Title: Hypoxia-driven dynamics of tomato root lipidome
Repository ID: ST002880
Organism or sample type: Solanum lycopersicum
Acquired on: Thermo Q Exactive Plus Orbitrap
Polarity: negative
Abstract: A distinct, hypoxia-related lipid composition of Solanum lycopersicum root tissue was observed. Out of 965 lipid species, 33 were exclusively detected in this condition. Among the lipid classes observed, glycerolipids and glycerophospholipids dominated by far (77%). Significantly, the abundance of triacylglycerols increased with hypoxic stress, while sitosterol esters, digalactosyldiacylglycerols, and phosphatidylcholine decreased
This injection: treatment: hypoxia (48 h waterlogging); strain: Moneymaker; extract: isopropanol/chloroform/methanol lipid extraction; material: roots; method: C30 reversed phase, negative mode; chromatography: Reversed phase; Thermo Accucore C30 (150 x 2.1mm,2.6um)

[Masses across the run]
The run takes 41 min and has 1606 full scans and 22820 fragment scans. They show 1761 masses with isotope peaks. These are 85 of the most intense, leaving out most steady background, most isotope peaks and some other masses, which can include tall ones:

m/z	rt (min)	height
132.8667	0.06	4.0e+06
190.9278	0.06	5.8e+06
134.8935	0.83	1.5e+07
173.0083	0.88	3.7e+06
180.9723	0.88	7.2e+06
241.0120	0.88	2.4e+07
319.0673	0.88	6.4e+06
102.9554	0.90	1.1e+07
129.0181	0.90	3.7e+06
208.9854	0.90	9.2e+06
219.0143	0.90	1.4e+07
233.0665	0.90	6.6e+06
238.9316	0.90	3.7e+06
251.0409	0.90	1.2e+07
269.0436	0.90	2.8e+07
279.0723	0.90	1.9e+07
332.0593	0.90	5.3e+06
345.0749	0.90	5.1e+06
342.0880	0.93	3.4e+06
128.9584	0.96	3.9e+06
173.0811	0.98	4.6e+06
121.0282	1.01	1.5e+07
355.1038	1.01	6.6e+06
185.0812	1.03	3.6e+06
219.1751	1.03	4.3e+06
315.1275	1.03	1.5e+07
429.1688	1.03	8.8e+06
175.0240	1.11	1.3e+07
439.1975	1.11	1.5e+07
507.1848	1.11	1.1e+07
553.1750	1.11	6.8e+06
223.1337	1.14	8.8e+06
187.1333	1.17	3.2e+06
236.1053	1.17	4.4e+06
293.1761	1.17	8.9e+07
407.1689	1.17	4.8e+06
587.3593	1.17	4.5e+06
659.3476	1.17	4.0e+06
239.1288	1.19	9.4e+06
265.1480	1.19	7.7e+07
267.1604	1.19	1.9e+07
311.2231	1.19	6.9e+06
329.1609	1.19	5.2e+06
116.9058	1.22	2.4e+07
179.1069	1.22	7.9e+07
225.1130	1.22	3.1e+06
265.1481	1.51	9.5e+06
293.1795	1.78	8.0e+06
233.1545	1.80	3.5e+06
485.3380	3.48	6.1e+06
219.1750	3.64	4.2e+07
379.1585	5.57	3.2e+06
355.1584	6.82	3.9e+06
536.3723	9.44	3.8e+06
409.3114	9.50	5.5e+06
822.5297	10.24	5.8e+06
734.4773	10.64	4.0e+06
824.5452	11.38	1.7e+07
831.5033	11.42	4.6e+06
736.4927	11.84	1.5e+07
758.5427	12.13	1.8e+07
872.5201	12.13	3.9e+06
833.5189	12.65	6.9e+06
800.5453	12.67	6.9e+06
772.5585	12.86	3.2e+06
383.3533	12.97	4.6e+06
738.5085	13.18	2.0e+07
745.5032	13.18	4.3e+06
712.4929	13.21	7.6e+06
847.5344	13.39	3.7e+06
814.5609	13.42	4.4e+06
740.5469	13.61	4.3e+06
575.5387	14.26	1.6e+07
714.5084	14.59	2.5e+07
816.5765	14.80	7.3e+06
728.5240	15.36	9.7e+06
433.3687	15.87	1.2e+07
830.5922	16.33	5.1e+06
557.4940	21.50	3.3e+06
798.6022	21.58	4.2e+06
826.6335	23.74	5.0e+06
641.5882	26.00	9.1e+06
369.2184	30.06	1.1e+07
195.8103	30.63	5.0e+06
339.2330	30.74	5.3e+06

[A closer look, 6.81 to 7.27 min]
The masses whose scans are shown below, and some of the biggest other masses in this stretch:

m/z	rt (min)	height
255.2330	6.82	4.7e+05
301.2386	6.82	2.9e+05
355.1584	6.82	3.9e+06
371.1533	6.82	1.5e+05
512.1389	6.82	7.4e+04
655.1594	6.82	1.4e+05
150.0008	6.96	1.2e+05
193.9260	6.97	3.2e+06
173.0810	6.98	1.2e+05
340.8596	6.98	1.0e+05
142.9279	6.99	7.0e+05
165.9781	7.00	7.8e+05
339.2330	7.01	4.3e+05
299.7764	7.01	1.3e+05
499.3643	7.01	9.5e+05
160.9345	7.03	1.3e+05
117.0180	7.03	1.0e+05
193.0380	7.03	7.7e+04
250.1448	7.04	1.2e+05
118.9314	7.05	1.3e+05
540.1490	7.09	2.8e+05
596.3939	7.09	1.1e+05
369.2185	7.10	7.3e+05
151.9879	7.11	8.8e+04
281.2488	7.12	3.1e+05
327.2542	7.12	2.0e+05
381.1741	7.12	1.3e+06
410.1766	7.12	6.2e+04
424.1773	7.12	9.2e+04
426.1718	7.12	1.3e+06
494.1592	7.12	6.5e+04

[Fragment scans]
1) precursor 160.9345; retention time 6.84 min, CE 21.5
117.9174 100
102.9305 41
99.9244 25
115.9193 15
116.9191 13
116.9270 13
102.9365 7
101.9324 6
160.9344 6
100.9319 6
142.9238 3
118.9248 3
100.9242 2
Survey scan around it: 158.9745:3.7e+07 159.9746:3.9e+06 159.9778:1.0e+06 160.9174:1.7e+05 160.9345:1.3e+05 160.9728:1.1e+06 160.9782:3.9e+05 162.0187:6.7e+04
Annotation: Reads as inorganic or metal-containing ion. Confidence 0.80. The spectrum may be mixed.

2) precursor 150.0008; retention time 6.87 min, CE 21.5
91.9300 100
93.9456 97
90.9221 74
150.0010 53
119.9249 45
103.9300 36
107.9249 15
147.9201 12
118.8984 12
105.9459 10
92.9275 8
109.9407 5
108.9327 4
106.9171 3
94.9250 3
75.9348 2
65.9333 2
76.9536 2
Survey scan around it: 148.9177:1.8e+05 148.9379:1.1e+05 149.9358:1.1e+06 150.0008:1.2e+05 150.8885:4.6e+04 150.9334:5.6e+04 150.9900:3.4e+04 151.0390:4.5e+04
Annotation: Reads as inorganic or metal-containing ion. Confidence 0.80. The spectrum may be mixed.

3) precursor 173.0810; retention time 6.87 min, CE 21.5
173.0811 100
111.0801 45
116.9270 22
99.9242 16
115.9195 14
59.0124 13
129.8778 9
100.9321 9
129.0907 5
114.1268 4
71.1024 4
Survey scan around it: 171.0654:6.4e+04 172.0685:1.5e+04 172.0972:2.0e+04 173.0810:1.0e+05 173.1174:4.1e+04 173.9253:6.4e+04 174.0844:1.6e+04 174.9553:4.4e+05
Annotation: Reads as inorganic or metal-containing ion. A better scan would help confirm this. Confidence 0.78.

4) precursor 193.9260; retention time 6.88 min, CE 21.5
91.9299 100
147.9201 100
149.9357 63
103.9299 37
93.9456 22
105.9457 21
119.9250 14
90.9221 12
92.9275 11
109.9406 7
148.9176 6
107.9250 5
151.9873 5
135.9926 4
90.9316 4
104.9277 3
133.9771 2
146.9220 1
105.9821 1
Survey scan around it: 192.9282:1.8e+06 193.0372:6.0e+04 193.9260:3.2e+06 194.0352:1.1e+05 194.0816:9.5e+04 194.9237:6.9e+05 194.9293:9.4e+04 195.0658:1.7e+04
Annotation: Reads as inorganic or metal-containing ion. Confidence 0.80.

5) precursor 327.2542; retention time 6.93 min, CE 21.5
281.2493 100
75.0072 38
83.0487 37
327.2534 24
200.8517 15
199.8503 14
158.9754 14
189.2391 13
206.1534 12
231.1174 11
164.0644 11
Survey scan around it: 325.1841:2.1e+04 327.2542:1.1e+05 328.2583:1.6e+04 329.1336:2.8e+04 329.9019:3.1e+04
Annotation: Ion formula C19H35O4-; adduct and structure open. A better scan would help confirm this.

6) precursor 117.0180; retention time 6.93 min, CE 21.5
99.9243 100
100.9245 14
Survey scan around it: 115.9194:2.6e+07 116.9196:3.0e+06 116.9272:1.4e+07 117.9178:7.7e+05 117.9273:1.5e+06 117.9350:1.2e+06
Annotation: Reads as inorganic or metal-containing ion. A better scan would help confirm this. Confidence 0.78. The spectrum may be mixed.

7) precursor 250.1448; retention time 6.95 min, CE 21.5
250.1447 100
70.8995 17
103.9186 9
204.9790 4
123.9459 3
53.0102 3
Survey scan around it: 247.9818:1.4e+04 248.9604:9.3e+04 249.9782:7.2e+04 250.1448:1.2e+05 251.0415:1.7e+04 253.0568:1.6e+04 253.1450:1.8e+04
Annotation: Reads as inorganic or metal-containing ion. A better scan would help confirm this. Confidence 0.78.

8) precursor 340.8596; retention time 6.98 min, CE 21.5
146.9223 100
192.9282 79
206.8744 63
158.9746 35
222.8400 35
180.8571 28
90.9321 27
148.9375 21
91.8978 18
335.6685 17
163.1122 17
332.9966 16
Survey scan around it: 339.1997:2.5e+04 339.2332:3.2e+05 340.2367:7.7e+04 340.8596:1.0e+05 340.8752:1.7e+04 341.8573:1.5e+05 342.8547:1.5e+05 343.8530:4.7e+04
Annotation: Reads as inorganic or metal-containing ion. Confidence 0.80.

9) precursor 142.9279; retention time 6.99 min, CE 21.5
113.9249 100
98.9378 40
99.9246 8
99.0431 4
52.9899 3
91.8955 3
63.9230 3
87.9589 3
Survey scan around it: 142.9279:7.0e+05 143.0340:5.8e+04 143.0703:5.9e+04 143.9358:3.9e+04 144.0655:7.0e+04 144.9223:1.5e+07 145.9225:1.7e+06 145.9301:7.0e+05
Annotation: Reads as inorganic or metal-containing ion. Confidence 0.80.

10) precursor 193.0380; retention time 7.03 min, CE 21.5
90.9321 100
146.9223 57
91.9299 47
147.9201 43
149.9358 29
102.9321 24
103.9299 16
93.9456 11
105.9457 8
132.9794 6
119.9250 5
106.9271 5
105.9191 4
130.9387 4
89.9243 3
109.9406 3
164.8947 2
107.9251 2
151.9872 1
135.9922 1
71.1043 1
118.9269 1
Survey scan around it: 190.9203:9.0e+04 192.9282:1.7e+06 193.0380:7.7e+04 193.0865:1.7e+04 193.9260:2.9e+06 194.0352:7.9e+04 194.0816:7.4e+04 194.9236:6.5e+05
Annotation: Reads as inorganic or metal-containing ion. Confidence 0.80. The spectrum may be mixed.

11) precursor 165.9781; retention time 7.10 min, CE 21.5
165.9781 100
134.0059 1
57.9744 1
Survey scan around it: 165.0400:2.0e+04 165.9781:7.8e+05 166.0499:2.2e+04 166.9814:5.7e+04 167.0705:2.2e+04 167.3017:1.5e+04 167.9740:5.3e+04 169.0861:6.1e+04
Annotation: Reads as inorganic or metal-containing ion. A better scan would help confirm this. Confidence 0.78.

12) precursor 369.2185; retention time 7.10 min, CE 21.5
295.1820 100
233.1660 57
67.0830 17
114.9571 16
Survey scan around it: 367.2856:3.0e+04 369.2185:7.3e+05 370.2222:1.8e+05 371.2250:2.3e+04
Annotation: Tentative composition C22H29N2O3-. Confidence 0.81.
Peaks:
295.1820 C19H23N2O- loss of C3H6O2
233.1660 C14H21N2O- loss of C8H8O2

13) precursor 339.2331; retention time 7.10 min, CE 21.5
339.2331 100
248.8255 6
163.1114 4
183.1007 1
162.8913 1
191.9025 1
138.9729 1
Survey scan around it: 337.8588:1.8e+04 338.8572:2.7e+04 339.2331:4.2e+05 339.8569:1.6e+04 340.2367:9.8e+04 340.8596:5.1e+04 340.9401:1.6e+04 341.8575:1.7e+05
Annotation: Ion formula C23H31O2-; adduct and structure open. A better scan would help confirm this.

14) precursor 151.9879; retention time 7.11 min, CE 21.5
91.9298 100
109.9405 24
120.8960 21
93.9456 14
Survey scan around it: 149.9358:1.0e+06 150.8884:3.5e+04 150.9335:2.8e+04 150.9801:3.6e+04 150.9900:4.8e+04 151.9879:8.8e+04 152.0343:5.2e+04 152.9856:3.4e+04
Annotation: Reads as inorganic or metal-containing ion. Confidence 0.80.

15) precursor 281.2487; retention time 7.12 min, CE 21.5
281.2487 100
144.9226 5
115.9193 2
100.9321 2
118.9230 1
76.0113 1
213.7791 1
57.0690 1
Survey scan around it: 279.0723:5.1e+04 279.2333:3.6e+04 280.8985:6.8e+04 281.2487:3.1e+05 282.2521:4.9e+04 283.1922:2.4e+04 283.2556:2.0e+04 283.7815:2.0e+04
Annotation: Appears at about the same time as scan 5, whose fragments include this mass, so it may be a piece broken off in the ion source. From this scan alone: Tentative composition C18H33O2-.

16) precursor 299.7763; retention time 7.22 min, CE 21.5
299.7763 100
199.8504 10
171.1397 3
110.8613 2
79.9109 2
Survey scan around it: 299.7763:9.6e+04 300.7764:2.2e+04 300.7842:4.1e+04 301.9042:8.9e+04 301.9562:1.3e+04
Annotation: Reads as inorganic or metal-containing ion. Confidence 0.65.

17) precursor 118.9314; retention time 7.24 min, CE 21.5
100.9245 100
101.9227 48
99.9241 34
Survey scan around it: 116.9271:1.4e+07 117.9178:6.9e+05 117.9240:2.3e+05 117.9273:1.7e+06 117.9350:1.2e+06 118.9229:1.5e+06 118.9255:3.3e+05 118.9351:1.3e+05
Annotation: Reads as inorganic or metal-containing ion. Confidence 0.80. The spectrum may be mixed.

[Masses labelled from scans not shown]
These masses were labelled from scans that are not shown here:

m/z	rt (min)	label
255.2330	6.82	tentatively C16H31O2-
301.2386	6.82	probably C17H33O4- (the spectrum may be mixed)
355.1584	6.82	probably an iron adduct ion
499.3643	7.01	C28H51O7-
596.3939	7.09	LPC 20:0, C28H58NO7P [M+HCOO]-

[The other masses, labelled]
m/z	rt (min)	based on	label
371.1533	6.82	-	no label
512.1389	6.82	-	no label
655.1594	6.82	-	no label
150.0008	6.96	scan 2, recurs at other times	probably an inorganic or metal-containing ion (perhaps background, or a peak's tail)
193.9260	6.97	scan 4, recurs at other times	probably an inorganic or metal-containing ion (perhaps background, or a peak's tail)
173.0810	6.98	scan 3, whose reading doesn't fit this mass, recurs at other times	no label (perhaps background, or a peak's tail)
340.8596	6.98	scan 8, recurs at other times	probably an inorganic or metal-containing ion (perhaps background, or a peak's tail)
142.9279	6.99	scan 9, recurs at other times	probably an inorganic or metal-containing ion (perhaps background, or a peak's tail)
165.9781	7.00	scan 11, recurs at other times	probably an inorganic or metal-containing ion (perhaps background, or a peak's tail)
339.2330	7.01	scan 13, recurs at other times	probably C23H31O2- (perhaps background, or a peak's tail)
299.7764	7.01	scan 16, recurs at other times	probably an inorganic or metal-containing ion (perhaps background, or a peak's tail)
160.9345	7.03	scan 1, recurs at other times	probably an inorganic or metal-containing ion (perhaps background, or a peak's tail)
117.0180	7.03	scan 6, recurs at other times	probably an inorganic or metal-containing ion (perhaps background, or a peak's tail)
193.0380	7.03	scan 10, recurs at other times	probably an inorganic or metal-containing ion (perhaps background, or a peak's tail)
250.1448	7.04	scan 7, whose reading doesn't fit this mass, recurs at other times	no label (perhaps background, or a peak's tail)
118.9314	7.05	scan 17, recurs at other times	probably an inorganic or metal-containing ion (perhaps background, or a peak's tail)
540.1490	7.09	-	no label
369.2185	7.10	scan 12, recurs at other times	tentatively C22H29N2O3- (perhaps background, or a peak's tail)
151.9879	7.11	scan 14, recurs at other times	probably an inorganic or metal-containing ion (perhaps background, or a peak's tail)
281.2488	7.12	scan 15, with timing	C18H33O2-, probably an in-source fragment of the molecule that gives 327.2542 (C19H35O4-)
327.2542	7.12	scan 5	probably C19H35O4-
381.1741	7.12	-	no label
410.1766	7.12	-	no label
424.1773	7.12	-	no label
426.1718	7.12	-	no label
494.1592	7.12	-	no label